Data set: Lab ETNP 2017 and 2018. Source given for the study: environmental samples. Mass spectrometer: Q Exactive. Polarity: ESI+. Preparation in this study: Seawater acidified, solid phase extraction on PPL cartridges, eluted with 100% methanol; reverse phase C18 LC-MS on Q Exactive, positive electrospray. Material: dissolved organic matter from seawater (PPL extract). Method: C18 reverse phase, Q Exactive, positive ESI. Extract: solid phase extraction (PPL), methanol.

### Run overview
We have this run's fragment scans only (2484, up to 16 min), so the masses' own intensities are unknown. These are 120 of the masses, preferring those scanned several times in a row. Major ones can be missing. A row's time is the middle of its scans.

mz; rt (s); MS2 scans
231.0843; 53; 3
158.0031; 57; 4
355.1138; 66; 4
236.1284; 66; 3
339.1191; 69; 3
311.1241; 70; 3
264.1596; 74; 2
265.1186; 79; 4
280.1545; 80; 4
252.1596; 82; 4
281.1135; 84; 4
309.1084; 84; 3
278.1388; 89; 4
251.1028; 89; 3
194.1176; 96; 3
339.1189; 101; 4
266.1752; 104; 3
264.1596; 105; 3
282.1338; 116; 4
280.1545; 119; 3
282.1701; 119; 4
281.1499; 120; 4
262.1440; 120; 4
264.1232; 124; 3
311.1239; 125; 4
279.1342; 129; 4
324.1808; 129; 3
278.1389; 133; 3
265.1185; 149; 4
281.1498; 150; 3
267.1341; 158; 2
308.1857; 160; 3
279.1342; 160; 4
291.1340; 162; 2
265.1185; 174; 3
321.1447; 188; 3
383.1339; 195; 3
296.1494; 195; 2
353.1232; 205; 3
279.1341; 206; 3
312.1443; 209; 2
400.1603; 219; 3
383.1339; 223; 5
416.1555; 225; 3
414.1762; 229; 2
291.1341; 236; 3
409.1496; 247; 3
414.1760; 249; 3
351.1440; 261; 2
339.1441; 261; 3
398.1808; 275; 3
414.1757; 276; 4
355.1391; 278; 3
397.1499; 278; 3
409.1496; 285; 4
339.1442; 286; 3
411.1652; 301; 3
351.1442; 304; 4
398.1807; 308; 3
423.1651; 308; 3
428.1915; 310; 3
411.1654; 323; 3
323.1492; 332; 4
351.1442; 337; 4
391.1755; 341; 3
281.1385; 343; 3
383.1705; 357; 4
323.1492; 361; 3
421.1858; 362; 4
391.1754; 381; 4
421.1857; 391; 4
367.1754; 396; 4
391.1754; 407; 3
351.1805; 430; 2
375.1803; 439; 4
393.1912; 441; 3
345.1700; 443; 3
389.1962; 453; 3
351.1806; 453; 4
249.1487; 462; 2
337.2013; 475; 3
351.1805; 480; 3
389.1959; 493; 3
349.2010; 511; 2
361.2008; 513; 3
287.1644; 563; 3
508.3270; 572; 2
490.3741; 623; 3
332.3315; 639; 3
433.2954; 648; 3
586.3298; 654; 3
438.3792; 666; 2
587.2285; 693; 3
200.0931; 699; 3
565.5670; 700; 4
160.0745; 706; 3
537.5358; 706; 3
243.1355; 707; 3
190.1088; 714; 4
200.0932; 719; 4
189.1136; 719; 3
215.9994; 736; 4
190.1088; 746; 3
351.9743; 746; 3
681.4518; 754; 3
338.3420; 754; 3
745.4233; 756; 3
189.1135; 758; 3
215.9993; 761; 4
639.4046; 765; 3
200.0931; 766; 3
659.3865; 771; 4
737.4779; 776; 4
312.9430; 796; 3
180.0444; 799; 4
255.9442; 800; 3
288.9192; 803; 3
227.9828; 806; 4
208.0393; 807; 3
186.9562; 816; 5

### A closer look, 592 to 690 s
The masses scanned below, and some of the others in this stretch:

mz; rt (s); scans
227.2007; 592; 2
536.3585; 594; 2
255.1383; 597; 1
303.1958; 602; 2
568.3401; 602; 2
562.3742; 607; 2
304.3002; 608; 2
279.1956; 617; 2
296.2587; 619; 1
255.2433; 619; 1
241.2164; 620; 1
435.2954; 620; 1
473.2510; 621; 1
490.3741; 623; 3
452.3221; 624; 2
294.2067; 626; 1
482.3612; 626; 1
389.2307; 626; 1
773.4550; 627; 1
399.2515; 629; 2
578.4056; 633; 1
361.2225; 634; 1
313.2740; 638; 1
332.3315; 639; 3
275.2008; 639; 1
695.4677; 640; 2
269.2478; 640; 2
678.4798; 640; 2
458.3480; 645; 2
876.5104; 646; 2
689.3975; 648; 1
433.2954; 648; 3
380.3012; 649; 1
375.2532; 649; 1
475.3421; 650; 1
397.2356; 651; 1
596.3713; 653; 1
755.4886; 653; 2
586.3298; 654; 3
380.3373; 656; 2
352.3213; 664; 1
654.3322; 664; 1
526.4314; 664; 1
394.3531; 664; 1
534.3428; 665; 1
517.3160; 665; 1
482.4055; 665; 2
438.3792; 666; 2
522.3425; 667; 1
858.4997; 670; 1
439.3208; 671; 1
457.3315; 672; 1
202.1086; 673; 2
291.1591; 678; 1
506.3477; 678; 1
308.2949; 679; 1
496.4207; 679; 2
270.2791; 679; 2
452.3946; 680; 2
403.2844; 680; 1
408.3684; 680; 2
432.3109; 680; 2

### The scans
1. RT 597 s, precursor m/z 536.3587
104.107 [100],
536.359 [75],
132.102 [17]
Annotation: Ion formula probably C30H50NO7+. This scan alone may not settle the call. Confidence 0.82.

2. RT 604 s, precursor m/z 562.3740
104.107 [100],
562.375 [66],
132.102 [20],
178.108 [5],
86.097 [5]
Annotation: Tentatively LDGCC 22:6, CCC=CCC=CCC=CCC=CCC=CCC=CCCC(=O)OCC(O)COC(OCC[N+](C)(C)C)C(=O)[O-] or a related isomer (C32H51NO7, [M+H]+). Confidence 0.67.

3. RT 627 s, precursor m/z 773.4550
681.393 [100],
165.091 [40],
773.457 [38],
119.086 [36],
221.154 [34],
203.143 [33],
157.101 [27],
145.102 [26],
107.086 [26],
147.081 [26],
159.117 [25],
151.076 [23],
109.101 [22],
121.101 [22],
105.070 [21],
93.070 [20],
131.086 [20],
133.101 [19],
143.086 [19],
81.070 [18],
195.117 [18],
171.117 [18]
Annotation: Fragments with one fitting formula: 159.117 C12H15+, 157.101 C12H13+, 151.076 C9H11O2+, 119.086 C9H11+, 107.086 C8H11+.

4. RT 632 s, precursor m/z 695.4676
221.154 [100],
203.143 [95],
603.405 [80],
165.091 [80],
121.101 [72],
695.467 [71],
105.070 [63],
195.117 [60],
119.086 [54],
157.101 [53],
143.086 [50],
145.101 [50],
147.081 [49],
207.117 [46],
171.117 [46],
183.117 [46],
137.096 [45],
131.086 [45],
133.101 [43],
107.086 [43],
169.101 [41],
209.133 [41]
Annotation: Peaks explained: 603.405 C39H55O5+, 221.154 C14H21O2+, 203.143 C14H19O+, 165.091 C10H13O2+. Ion formula probably C46H63O5+. Confidence 0.56.

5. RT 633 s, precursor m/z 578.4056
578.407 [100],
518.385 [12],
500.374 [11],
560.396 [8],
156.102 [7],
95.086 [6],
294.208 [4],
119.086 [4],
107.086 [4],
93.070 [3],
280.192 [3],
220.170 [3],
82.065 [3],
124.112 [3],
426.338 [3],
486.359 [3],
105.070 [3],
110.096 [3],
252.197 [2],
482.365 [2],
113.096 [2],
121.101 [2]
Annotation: Ion formula probably C33H56NO7+. Confidence 0.89.

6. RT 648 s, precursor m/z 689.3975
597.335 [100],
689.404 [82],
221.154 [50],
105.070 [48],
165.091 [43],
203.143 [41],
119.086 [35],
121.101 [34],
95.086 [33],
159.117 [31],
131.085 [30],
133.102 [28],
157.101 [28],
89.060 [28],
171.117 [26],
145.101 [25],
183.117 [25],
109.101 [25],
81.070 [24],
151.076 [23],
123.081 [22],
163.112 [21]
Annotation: Formula candidates: C42H58O6P+, score 0.27; C32H57N4O12+, score 0.12. Fragments with one fitting formula: 159.117 C12H15+, 121.101 C9H13+, 119.086 C9H11+, 105.070 C8H9+, 95.086 C7H11+.

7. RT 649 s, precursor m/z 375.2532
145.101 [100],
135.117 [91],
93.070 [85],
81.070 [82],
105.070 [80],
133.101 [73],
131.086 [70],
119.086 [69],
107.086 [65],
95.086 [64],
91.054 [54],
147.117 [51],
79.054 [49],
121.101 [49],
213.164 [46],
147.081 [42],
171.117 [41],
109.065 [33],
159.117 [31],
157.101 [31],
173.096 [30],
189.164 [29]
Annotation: Assigned ions: 135.117 C10H15+, 93.070 C7H9+. Ion formula C23H35O4+; adduct and structure open. Confidence 1.00.

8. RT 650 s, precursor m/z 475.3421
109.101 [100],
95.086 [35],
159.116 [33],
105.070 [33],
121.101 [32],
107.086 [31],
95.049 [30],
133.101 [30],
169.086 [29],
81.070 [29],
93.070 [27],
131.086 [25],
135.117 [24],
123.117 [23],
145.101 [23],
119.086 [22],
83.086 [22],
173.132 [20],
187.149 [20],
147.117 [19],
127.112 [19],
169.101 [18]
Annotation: Ion formula C29H47O5+; adduct and structure open. Confidence 0.98.

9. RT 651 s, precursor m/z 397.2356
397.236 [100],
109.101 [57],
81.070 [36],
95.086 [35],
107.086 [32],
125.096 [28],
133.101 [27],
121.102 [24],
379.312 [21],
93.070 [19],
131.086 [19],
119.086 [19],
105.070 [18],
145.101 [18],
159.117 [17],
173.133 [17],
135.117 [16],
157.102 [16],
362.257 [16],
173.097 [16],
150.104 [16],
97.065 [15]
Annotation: Ion formula probably C23H34NaO4+. Another ion of the same compound would help confirm this. Confidence 0.89.

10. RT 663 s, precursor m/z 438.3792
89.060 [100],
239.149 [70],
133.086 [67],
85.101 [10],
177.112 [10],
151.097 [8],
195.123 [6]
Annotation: Ion C23H52NO6+, likely [M+NH4]+ of C23H48O6; structure open. Confidence 0.98.

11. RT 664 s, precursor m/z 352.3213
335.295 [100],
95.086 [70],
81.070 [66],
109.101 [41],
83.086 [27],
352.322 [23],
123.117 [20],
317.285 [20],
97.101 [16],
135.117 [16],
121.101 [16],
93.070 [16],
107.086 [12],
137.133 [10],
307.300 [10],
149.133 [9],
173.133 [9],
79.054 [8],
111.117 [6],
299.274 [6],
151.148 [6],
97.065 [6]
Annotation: Assigned product ions: 335.295 C22H39O2+, 95.086 C7H11+. Ion formula C22H42NO2+; adduct and structure open. Confidence 1.00.

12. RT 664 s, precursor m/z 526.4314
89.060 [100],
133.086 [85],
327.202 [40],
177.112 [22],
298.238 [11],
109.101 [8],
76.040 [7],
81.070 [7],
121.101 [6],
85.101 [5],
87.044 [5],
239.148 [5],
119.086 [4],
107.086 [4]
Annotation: Fragment formulas: 327.202 C14H31O8+, 109.101 C8H13+. Ion C27H60NO8+, likely [M+NH4]+ of C27H56O8; structure open. Confidence 0.97.
Ranked candidates for C27H56O8 [M+NH4]+:
CCCCCCCCCCCCCOCCOCCOCCOCCOCCOCCOCCO: 0.19
CCCCCCCCCCCC(C)OCCOCCOCCOCCOCCOCCOCCO (in silico): 0.10
other: 0.71

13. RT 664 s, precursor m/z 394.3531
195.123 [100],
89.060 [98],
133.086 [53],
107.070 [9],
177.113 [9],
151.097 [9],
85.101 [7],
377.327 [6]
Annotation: Ion C21H48NO5+, likely [M+NH4]+ of C21H44O5; structure open. Confidence 0.98. Class: Organooxygen compounds.
Ranked candidates for C21H44O5 [M+NH4]+:
2-[2-[2-(2-tridecoxyethoxy)ethoxy]ethoxy]ethanol, CCCCCCCCCCCCCOCCOCCOCCOCCO: 0.13
2-[2-[2-(2-tridecan-7-yloxyethoxy)ethoxy]ethoxy]ethanol, CCCCCCC(CCCCCC)OCCOCCOCCOCCO: 0.06
CCCCCCCCCCCC(C)OCCOCCOCCOCCO (in silico): 0.04
other: 0.77

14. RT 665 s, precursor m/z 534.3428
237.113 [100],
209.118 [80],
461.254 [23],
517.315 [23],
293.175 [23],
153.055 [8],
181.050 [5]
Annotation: Fragment formulas: 237.113 C13H17O4+, 209.118 C12H17O3+. Ion C30H48NO7+, likely [M+NH4]+ of C30H44O7; structure open. Confidence 0.92.

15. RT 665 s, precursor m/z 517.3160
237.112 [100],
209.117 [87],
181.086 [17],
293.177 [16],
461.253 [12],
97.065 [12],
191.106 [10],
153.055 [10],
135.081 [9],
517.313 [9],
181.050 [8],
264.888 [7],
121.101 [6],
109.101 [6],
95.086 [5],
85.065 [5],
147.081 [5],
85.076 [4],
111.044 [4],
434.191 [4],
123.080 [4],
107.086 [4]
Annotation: Comes out with scan 14, and together they fit one molecule, C30H44O7, as [M+NH4]+ there and [M+H]+ here. That would make the ion C30H45O7+.

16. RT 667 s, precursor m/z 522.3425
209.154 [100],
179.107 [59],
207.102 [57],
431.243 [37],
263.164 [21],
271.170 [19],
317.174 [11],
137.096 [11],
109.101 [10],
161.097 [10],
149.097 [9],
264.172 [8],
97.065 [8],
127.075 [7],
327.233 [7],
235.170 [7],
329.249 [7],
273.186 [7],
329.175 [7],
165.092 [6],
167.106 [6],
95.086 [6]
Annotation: Ion C29H48NO7+, likely [M+NH4]+ of C29H44O7; structure open. Confidence 0.95.

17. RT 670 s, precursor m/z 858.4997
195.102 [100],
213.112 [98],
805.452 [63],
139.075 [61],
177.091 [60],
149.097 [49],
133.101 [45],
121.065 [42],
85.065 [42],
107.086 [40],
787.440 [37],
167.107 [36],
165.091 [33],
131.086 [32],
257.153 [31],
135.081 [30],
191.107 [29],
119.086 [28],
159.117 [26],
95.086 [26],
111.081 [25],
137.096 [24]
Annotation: Assigned product ions: 213.112 C11H17O4+, 195.102 C11H15O3+. Ion C47H72NO13+, likely [M+NH4]+ of C47H68O13; structure open. Confidence 0.99.

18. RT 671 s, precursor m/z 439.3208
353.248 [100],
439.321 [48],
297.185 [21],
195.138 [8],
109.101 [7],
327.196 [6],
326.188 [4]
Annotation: Assigned ions: 353.248 C24H33O2+, 327.196 C21H27O3+, 297.185 C20H25O2+, 195.138 C12H19O2+, 109.101 C8H13+. Ion formula C29H43O3+; adduct and structure open. Confidence 0.97.

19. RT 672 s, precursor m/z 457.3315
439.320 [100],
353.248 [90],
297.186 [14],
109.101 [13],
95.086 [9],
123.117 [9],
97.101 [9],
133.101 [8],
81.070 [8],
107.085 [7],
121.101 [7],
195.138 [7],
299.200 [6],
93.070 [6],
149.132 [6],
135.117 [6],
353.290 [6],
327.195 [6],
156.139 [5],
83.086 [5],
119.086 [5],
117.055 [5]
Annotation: Peaks explained: 439.320 C29H43O3+, 353.248 C24H33O2+, 297.186 C20H25O2+. Ion formula C29H45O4+; adduct and structure open. Confidence 0.99.

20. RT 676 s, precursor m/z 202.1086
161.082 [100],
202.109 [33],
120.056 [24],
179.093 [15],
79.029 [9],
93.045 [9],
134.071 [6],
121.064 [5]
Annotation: Ion formula C10H12N5+; adduct and structure open. Confidence 0.99.

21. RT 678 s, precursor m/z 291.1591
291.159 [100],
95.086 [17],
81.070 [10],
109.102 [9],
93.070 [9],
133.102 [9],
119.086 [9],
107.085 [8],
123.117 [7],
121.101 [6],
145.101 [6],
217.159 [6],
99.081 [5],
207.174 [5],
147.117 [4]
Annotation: Ion formula probably C17H23O4+. Confidence 0.78.

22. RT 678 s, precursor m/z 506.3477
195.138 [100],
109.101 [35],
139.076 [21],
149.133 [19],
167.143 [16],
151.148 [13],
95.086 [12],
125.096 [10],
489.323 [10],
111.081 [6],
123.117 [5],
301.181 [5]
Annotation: Ion formula C29H48NO6+; adduct and structure open. Confidence 0.97.

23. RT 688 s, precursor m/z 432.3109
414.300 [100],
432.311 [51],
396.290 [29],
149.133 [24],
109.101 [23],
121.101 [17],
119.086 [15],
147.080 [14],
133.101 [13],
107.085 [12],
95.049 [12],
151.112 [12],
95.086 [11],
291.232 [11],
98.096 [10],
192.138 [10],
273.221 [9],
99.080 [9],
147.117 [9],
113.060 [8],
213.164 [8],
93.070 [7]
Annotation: Assigned product ions: 414.300 C26H40NO3+, 396.290 C26H38NO2+, 149.133 C11H17+, 121.101 C9H13+, 119.086 C9H11+, 109.101 C8H13+. Ion formula C26H42NO4+; adduct and structure open. Confidence 1.00.

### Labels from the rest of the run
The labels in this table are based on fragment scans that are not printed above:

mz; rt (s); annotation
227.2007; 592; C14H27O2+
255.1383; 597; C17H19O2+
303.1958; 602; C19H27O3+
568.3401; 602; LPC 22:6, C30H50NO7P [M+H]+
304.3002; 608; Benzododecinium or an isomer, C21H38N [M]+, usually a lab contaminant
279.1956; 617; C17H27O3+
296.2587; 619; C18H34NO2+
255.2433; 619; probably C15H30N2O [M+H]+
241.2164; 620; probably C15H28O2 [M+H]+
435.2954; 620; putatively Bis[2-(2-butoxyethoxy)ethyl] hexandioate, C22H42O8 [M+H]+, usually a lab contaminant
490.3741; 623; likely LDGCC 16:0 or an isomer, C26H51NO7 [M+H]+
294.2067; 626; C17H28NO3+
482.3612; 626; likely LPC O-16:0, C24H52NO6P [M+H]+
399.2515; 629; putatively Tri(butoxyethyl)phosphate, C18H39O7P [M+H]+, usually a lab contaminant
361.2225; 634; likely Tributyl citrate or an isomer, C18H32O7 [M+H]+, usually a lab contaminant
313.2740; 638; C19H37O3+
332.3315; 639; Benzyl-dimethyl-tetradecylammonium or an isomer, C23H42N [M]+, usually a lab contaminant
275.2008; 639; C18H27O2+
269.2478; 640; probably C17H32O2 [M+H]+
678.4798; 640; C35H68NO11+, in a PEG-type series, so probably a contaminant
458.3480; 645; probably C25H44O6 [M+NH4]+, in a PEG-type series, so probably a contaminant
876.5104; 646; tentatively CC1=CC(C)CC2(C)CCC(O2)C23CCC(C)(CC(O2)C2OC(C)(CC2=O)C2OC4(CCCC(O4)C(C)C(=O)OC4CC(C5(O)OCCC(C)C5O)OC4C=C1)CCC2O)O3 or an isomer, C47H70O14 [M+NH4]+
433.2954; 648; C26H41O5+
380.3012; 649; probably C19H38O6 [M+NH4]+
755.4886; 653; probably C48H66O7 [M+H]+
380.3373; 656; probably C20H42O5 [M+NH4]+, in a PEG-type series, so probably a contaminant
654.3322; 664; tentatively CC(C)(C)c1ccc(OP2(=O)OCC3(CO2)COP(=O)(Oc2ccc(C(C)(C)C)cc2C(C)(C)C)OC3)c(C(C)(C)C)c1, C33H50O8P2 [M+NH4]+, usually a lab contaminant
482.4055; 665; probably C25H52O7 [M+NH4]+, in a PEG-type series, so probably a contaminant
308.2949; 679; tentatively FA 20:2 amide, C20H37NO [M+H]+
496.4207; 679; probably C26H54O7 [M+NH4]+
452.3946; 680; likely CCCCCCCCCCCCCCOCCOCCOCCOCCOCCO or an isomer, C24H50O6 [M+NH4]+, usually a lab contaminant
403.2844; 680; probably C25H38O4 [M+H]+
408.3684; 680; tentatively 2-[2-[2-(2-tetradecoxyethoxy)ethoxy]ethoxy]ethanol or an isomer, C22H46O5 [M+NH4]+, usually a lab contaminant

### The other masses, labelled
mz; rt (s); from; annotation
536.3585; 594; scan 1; tentatively C30H50NO7+
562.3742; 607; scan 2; tentatively LDGCC 22:6 or an isomer, C32H51NO7 [M+H]+
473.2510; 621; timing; probably [M+K]+ of the molecule that gives 435.2954 (putatively Bis[2-(2-butoxyethoxy)ethyl] hexandioate), usually a lab contaminant
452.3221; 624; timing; probably [M+NH4]+ of the molecule that gives 435.2954 (putatively Bis[2-(2-butoxyethoxy)ethyl] hexandioate), usually a lab contaminant
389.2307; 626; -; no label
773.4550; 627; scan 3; no label
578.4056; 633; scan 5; tentatively C33H56NO7+
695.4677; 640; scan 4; tentatively C46H63O5+
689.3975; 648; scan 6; no label
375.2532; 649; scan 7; C23H35O4+
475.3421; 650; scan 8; C29H47O5+
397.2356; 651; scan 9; tentatively C23H34NaO4+
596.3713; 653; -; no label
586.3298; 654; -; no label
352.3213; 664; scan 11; C22H42NO2+
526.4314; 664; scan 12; probably C27H56O8 [M+NH4]+, in a PEG-type series, so probably a contaminant
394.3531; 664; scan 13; probably C21H44O5 [M+NH4]+, in a PEG-type series, so probably a contaminant
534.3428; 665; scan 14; probably C30H44O7 [M+NH4]+
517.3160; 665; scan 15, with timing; probably [M+H]+ of the molecule that gives 534.3428 (C30H44O7)
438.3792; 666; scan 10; probably C23H48O6 [M+NH4]+, in a PEG-type series, so probably a contaminant
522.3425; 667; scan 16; probably C29H44O7 [M+NH4]+
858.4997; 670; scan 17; probably C47H68O13 [M+NH4]+
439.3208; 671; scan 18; C29H43O3+
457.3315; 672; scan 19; C29H45O4+
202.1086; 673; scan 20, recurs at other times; C10H12N5+ (perhaps background, or a peak's tail)
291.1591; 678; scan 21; tentatively C17H23O4+
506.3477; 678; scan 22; C29H48NO6+
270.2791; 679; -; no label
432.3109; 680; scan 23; C26H42NO4+

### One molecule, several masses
- At 620 s, 3 masses probably come from one molecule, putatively Bis[2-(2-butoxyethoxy)ethyl] hexandioate (C22H42O8), usually a lab contaminant: 435.2954 [M+H]+, 452.3221 [M+NH4]+ and 473.2510 [M+K]+.
- At 665 s, 2 masses probably come from one molecule, C30H44O7: 534.3428 [M+NH4]+ and 517.3160 [M+H]+.